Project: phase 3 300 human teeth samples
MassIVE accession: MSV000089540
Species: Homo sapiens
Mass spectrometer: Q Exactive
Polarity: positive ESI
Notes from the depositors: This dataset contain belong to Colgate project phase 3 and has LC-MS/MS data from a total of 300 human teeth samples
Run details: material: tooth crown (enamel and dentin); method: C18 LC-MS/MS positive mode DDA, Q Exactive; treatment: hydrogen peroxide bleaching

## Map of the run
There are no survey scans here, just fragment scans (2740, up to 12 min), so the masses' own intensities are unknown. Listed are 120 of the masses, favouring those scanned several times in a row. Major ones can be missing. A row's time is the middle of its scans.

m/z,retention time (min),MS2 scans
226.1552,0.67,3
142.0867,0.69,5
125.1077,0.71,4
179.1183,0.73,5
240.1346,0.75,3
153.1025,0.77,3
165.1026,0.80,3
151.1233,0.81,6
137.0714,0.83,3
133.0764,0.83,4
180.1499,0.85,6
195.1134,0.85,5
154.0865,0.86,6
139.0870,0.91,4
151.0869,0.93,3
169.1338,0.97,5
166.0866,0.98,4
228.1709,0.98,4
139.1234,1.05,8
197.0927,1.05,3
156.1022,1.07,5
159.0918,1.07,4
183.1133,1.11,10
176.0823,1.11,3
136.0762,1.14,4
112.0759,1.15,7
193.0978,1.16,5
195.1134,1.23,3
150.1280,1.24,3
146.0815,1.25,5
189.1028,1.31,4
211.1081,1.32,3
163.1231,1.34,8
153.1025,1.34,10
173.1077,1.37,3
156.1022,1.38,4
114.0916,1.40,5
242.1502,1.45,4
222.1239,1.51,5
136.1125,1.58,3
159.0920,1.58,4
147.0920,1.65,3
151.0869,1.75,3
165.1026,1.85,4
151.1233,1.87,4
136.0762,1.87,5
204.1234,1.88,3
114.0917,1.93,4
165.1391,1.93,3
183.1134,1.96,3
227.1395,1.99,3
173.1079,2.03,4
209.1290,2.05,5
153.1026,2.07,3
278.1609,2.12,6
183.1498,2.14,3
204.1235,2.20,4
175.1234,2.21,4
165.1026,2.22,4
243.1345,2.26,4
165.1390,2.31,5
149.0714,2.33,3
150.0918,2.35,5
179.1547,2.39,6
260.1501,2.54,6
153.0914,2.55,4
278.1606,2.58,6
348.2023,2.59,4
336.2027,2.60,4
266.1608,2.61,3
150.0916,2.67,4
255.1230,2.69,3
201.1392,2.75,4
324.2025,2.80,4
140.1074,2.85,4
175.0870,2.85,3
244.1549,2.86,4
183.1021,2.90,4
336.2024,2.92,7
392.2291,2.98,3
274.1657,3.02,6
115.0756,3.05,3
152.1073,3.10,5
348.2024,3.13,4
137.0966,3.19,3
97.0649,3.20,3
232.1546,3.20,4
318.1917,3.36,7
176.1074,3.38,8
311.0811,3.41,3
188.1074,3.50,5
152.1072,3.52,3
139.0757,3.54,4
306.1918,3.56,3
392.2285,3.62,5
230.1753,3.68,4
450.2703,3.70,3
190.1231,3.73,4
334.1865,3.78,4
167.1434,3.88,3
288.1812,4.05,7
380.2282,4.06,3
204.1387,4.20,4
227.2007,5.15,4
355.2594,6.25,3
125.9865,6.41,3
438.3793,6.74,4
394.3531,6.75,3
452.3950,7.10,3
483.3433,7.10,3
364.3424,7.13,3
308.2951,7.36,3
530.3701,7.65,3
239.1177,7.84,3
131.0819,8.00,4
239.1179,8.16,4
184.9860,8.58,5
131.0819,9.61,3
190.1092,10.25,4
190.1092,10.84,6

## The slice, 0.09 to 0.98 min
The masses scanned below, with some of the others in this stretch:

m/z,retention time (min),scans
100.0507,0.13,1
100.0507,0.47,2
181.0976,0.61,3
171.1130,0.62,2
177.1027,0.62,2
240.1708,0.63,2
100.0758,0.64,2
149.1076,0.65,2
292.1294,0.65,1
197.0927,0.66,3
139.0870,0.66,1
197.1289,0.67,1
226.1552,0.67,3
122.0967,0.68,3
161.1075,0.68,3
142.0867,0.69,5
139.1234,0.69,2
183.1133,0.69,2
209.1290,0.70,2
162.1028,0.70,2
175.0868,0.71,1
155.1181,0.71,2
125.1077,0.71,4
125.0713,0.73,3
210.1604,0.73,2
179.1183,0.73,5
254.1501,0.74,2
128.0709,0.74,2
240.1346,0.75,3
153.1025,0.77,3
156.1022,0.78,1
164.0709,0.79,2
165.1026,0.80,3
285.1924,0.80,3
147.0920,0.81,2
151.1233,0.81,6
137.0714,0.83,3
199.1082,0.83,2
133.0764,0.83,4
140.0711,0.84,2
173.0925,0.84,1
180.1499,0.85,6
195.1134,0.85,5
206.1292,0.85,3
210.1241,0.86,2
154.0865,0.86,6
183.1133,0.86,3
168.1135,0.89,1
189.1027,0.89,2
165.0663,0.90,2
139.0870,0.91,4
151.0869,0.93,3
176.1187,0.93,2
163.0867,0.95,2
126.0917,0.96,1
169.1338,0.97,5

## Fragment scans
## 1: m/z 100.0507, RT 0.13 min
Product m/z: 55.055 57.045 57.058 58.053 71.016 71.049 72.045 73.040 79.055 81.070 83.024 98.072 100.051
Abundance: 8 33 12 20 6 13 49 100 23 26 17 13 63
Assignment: Ion C3H6N3O+, likely [M+H]+ of C3H5N3O; structure open. (p = 0.97).
Assigned peaks:
- 57.045 C2H5N2+
- 73.040 C2H5N2O+
- 83.024 C3H3N2O+
- 100.051 C3H6N3O+ precursor

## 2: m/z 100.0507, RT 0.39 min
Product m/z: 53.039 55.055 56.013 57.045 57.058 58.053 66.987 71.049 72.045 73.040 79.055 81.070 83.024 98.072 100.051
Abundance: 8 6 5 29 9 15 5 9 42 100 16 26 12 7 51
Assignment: Ion C3H6N3O+, likely [M+H]+ of C3H5N3O; structure open. (p = 0.97).
Assigned peaks:
- 56.013 C2H2NO+
- 57.045 C2H5N2+
- 73.040 C2H5N2O+
- 83.024 C3H3N2O+
- 100.051 C3H6N3O+ precursor

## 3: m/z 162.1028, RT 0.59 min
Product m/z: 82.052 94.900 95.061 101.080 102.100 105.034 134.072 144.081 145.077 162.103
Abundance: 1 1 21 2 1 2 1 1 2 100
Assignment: Composition C9H12N3+; not identified further. (p = 1.00).
Possible structures for C9H11N3 [M+H]+ (probability):
- 1-pyridin-3-ylpyrrolidin-2-imine, N=C1CCCN1c1cccnc1 (7%)
- N-(3,4-dihydro-2H-pyrrol-5-yl)pyridin-3-amine, c1cncc(NC2=NCCC2)c1 (5%)
- N'-pyridin-3-ylcyclopropanecarboximidamide, NC(=Nc1cccnc1)C1CC1 (3%)
- not listed (85%)
Assigned peaks:
- 95.061 C5H7N2+
- 134.072 C7H8N3+
- 145.077 C9H9N2+
- 162.103 C9H12N3+ precursor

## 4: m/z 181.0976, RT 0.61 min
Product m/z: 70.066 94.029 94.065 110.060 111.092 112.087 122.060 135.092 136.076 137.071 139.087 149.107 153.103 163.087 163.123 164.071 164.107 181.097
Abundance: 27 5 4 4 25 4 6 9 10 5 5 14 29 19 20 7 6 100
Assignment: Composition C9H13N2O2+; not identified further. (p = 0.99).
Assigned peaks:
- 70.066 C4H8N+
- 94.029 C5H4NO+
- 94.065 C6H8N+
- 110.060 C6H8NO+
- 111.092 C6H11N2+
- 122.060 C7H8NO+
- 135.092 C8H11N2+
- 136.076 C8H10NO+
- 137.071 C7H9N2O+
- 139.087 C7H11N2O+
- 153.103 C8H13N2O+
- 163.087 C9H11N2O+
- 164.071 C9H10NO2+
- 181.097 C9H13N2O2+ precursor

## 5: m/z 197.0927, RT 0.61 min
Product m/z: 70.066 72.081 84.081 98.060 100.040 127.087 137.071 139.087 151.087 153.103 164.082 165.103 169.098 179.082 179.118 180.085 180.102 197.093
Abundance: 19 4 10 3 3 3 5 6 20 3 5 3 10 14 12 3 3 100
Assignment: Composition C9H13N2O3+; not identified further. (p = 0.99).
Assigned peaks:
- 70.066 C4H8N+
- 72.081 C4H10N+
- 84.081 C5H10N+
- 98.060 C5H8NO+
- 100.040 C4H6NO2+
- 127.087 C6H11N2O+
- 137.071 C7H9N2O+
- 139.087 C7H11N2O+
- 151.087 C8H11N2O+
- 153.103 C8H13N2O+
- 169.098 C8H13N2O2+
- 179.082 C9H11N2O2+
- 197.093 C9H13N2O3+ precursor

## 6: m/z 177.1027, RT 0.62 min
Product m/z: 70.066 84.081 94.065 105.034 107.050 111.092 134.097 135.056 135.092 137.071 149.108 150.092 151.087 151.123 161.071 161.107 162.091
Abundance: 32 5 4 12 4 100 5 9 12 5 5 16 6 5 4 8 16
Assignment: Best ion formula, uncertain: C10H13N2O+. (p = 0.72).
Assigned peaks:
- 70.066 C4H8N+
- 84.081 C5H10N+
- 94.065 C6H8N+
- 105.034 C7H5O+
- 107.050 C7H7O+
- 111.092 C6H11N2+
- 134.097 C9H12N+
- 135.056 C7H7N2O+
- 135.092 C8H11N2+
- 137.071 C7H9N2O+
- 149.108 C9H13N2+
- 150.092 C9H12NO+
- 151.087 C8H11N2O+
- 161.071 C9H9N2O+

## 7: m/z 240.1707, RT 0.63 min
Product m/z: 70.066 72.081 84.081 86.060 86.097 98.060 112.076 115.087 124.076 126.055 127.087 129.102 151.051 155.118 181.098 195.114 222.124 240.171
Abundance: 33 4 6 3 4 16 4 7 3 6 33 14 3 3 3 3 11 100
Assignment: Best ion formula, uncertain: C12H22N3O2+. (p = 0.69).
Assigned peaks:
- 70.066 C4H8N+
- 72.081 C4H10N+
- 84.081 C5H10N+
- 86.060 C4H8NO+
- 86.097 C5H12N+
- 98.060 C5H8NO+
- 112.076 C6H10NO+
- 115.087 C5H11N2O+
- 124.076 C7H10NO+
- 126.055 C6H8NO2+
- 127.087 C6H11N2O+
- 129.102 C6H13N2O+
- 155.118 C8H15N2O+
- 181.098 C9H13N2O2+
- 195.114 C10H15N2O2+
- 240.171 C12H22N3O2+ precursor

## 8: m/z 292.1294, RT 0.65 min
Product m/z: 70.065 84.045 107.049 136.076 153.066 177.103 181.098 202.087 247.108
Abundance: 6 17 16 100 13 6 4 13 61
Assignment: Best ion formula, uncertain: C14H18N3O4+. (p = 0.76).
Assigned peaks:
- 70.065 C4H8N+
- 84.045 C4H6NO+
- 107.049 C7H7O+
- 136.076 C8H10NO+
- 153.066 C7H9N2O2+
- 177.103 C10H13N2O+
- 181.098 C9H13N2O2+
- 202.087 C12H12NO2+
- 247.108 C13H15N2O3+

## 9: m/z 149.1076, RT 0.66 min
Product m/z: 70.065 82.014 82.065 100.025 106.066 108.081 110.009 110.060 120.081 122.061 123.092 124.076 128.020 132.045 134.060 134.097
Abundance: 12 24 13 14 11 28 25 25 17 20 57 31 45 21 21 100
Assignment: Composition C9H13N2+; not identified further. This scan alone may not settle the call.

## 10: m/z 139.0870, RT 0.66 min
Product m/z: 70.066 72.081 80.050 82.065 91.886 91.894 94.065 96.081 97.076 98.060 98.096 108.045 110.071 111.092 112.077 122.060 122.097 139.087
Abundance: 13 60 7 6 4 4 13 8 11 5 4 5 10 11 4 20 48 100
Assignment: Composition C7H11N2O+; not identified further. (p = 0.93).
Assigned peaks:
- 70.066 C4H8N+
- 72.081 C4H10N+
- 80.050 C5H6N+
- 82.065 C5H8N+
- 94.065 C6H8N+
- 96.081 C6H10N+
- 97.076 C5H9N2+
- 98.060 C5H8NO+
- 108.045 C6H6NO+
- 111.092 C6H11N2+
- 112.077 C6H10NO+
- 122.060 C7H8NO+
- 139.087 C7H11N2O+ precursor

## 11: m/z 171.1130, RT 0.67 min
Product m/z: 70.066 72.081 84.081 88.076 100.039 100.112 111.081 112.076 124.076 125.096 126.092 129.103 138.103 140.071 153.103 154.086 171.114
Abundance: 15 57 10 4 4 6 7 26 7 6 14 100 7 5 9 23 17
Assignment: Composition C8H15N2O2+; not identified further. (p = 1.00).
Assigned peaks:
- 70.066 C4H8N+
- 72.081 C4H10N+
- 84.081 C5H10N+
- 88.076 C4H10NO+
- 100.039 C4H6NO2+
- 100.112 C6H14N+
- 111.081 C7H11O+
- 112.076 C6H10NO+
- 124.076 C7H10NO+
- 126.092 C7H12NO+
- 129.103 C6H13N2O+
- 140.071 C7H10NO2+
- 153.103 C8H13N2O+
- 154.086 C8H12NO2+
- 171.114 C8H15N2O2+ precursor

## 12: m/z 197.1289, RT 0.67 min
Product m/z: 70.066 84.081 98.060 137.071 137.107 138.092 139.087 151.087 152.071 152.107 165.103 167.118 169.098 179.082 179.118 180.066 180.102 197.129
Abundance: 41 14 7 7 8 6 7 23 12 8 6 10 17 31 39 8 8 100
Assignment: Ion C10H17N2O2+, likely [M+H]+ of C10H16N2O2; structure open. (p = 0.82).
Assigned peaks:
- 70.066 C4H8N+
- 84.081 C5H10N+
- 98.060 C5H8NO+
- 137.071 C7H9N2O+
- 137.107 C8H13N2+
- 138.092 C8H12NO+
- 139.087 C7H11N2O+
- 151.087 C8H11N2O+
- 152.071 C8H10NO2+
- 152.107 C9H14NO+
- 165.103 C9H13N2O+
- 167.118 C9H15N2O+
- 169.098 C8H13N2O2+
- 179.118 C10H15N2O+
- 180.102 C10H14NO2+
- 197.129 C10H17N2O2+ precursor

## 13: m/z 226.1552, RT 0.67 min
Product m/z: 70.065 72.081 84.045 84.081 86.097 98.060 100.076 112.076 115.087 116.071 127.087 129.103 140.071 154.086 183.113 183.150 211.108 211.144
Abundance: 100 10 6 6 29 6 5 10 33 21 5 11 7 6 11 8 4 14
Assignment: Best ion formula, uncertain: C11H20N3O2+. (p = 0.61).
Assigned peaks:
- 70.065 C4H8N+
- 72.081 C4H10N+
- 84.045 C4H6NO+
- 84.081 C5H10N+
- 86.097 C5H12N+
- 98.060 C5H8NO+
- 100.076 C5H10NO+
- 112.076 C6H10NO+
- 115.087 C5H11N2O+
- 116.071 C5H10NO2+
- 127.087 C6H11N2O+
- 129.103 C6H13N2O+
- 140.071 C7H10NO2+
- 154.086 C8H12NO2+
- 183.113 C9H15N2O2+
- 183.150 C10H19N2O+

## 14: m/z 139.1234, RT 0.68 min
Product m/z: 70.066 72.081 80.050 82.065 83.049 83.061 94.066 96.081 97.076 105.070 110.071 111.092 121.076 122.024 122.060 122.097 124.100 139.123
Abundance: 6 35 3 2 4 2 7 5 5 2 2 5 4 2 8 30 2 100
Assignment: Composition C8H15N2+; not identified further. (p = 1.00).
Assigned peaks:
- 70.066 C4H8N+
- 72.081 C4H10N+
- 80.050 C5H6N+
- 82.065 C5H8N+
- 83.061 C4H7N2+
- 94.066 C6H8N+
- 96.081 C6H10N+
- 97.076 C5H9N2+
- 111.092 C6H11N2+
- 122.097 C8H12N+
- 139.123 C8H15N2+ precursor

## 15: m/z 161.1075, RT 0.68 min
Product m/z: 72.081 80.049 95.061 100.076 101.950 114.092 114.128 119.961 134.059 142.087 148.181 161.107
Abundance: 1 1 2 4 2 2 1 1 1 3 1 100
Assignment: Composition C10H13N2+; not identified further. This scan alone may not settle the call.

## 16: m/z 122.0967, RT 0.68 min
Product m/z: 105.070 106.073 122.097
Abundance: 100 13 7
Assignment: Composition C8H12N+; not identified further. (p = 1.00).
Assigned peaks:
- 105.070 C8H9+
- 122.097 C8H12N+ precursor

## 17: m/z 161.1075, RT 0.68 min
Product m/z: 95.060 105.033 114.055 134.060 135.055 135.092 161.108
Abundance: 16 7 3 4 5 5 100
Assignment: Composition C10H13N2+; not identified further. (p = 0.96).
Assigned peaks:
- 95.060 C5H7N2+
- 135.092 C8H11N2+
- 161.108 C10H13N2+ precursor

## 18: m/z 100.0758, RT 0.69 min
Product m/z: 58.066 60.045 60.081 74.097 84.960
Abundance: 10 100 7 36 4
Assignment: Composition C5H10NO+; not identified further. (p = 0.97).
Assigned peaks:
- 58.066 C3H8N+
- 60.045 C2H6NO+

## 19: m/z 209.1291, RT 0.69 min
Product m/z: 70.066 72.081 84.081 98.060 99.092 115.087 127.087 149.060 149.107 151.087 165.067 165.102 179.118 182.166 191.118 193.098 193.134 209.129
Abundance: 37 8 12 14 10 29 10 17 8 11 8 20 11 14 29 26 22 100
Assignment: Best ion formula, uncertain: C11H17N2O2+. (p = 0.52).
Assigned peaks:
- 70.066 C4H8N+
- 72.081 C4H10N+
- 84.081 C5H10N+
- 98.060 C5H8NO+
- 99.092 C5H11N2+
- 115.087 C5H11N2O+
- 127.087 C6H11N2O+
- 149.060 C9H9O2+
- 149.107 C9H13N2+
- 151.087 C8H11N2O+
- 165.067 C8H9N2O2+
- 165.102 C9H13N2O+
- 179.118 C10H15N2O+
- 191.118 C11H15N2O+
- 193.098 C10H13N2O2+
- 209.129 C11H17N2O2+ precursor

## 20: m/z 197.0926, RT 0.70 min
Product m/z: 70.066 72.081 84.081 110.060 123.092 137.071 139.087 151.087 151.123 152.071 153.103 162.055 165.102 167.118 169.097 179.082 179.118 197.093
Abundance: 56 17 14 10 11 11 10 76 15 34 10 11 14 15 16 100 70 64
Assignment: Composition C9H13N2O3+; not identified further. (p = 0.91).
Assigned peaks:
- 70.066 C4H8N+
- 72.081 C4H10N+
- 84.081 C5H10N+
- 110.060 C6H8NO+
- 123.092 C7H11N2+
- 137.071 C7H9N2O+
- 139.087 C7H11N2O+
- 151.087 C8H11N2O+
- 152.071 C8H10NO2+
- 153.103 C8H13N2O+
- 162.055 C9H8NO2+
- 169.097 C8H13N2O2+
- 179.082 C9H11N2O2+
- 197.093 C9H13N2O3+ precursor

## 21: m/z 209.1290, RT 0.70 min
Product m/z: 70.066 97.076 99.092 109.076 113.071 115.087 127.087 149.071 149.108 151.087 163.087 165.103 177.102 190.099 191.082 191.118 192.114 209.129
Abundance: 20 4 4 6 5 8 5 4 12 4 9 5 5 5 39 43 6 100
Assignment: Composition C11H17N2O2+; not identified further. (p = 0.91).
Assigned peaks:
- 70.066 C4H8N+
- 97.076 C5H9N2+
- 99.092 C5H11N2+
- 109.076 C6H9N2+
- 113.071 C5H9N2O+
- 115.087 C5H11N2O+
- 127.087 C6H11N2O+
- 149.071 C8H9N2O+
- 149.108 C9H13N2+
- 151.087 C8H11N2O+
- 163.087 C9H11N2O+
- 165.103 C9H13N2O+
- 191.118 C11H15N2O+
- 209.129 C11H17N2O2+ precursor

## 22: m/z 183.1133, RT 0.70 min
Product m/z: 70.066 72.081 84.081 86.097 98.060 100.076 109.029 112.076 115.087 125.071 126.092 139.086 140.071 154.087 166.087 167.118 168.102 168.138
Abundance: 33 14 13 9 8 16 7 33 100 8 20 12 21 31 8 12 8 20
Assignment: Best ion formula, uncertain: C9H15N2O2+. (p = 0.76).
Assigned peaks:
- 70.066 C4H8N+
- 72.081 C4H10N+
- 84.081 C5H10N+
- 86.097 C5H12N+
- 98.060 C5H8NO+
- 100.076 C5H10NO+
- 109.029 C6H5O2+
- 112.076 C6H10NO+
- 115.087 C5H11N2O+
- 125.071 C6H9N2O+
- 126.092 C7H12NO+
- 139.086 C7H11N2O+
- 140.071 C7H10NO2+
- 154.087 C8H12NO2+
- 166.087 C9H12NO2+

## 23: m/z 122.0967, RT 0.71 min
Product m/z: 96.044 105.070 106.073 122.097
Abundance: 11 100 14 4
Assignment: Composition C8H12N+; not identified further. (p = 1.00).
Assigned peaks:
- 105.070 C8H9+
- 122.097 C8H12N+ precursor

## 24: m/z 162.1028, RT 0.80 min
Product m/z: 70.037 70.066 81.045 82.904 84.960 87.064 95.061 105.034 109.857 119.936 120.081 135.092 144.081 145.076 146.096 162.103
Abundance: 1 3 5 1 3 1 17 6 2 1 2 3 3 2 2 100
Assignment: Composition C9H12N3+; not identified further. (p = 0.97).
Assigned peaks:
- 70.066 C4H8N+
- 81.045 C4H5N2+
- 95.061 C5H7N2+
- 120.081 C8H10N+
- 135.092 C8H11N2+
- 145.076 C9H9N2+
- 162.103 C9H12N3+ precursor

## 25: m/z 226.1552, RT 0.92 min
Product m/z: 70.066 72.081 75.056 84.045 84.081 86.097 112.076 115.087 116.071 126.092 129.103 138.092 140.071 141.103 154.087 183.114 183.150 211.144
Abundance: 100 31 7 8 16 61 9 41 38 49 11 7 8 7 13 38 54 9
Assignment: Best ion formula, uncertain: C11H20N3O2+. (p = 0.88).
Assigned peaks:
- 70.066 C4H8N+
- 72.081 C4H10N+
- 75.056 C2H7N2O+
- 84.045 C4H6NO+
- 84.081 C5H10N+
- 86.097 C5H12N+
- 112.076 C6H10NO+
- 115.087 C5H11N2O+
- 116.071 C5H10NO2+
- 126.092 C7H12NO+
- 129.103 C6H13N2O+
- 138.092 C8H12NO+
- 140.071 C7H10NO2+
- 141.103 C7H13N2O+
- 154.087 C8H12NO2+
- 183.114 C9H15N2O2+
- 183.150 C10H19N2O+

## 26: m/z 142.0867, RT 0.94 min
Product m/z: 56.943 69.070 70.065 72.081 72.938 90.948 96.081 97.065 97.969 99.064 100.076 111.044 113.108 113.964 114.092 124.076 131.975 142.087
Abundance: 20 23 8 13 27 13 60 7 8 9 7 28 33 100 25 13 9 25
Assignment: Ion C7H12NO2+, likely [M+H]+ of C7H11NO2; structure open.

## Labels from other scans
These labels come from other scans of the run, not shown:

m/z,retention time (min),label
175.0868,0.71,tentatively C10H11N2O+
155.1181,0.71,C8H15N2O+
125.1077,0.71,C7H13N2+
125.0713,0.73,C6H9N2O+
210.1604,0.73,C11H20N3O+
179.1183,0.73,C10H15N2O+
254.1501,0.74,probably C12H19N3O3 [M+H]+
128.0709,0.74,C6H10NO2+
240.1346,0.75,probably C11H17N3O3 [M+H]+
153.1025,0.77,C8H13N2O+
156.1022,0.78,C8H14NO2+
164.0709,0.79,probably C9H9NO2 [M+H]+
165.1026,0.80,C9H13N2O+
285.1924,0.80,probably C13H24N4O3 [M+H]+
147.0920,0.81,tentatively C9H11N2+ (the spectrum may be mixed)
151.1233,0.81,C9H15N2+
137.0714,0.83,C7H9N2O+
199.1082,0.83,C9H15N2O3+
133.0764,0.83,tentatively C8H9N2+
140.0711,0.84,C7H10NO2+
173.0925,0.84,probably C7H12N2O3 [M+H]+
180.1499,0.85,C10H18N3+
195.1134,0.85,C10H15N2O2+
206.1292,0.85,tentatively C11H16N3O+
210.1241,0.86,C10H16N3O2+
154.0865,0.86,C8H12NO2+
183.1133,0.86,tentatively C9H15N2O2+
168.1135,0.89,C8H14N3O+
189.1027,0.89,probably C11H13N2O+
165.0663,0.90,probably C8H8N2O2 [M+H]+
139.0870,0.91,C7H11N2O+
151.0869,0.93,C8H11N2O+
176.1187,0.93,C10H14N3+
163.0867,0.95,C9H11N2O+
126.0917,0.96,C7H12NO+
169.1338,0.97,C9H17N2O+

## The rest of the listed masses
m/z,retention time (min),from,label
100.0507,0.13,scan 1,probably C3H5N3O [M+H]+
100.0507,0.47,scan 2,probably C3H5N3O [M+H]+
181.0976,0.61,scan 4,C9H13N2O2+
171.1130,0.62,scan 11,C8H15N2O2+
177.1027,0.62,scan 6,tentatively C10H13N2O+
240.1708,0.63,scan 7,tentatively C12H22N3O2+
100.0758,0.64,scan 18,C5H10NO+
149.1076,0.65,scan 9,probably C9H13N2+
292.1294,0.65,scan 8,tentatively C14H18N3O4+
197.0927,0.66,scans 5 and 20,C9H13N2O3+
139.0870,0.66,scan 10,C7H11N2O+
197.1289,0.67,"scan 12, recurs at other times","probably C10H16N2O2 [M+H]+ (perhaps background, or a peak's tail)"
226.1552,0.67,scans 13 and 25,tentatively C11H20N3O2+
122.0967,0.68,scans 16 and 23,C8H12N+
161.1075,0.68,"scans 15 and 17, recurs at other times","probably C10H13N2+ (perhaps background, or a peak's tail)"
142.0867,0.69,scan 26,probably C7H11NO2 [M+H]+
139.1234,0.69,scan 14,C8H15N2+
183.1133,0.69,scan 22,tentatively C9H15N2O2+
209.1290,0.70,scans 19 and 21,tentatively C11H17N2O2+
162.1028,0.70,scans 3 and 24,C9H12N3+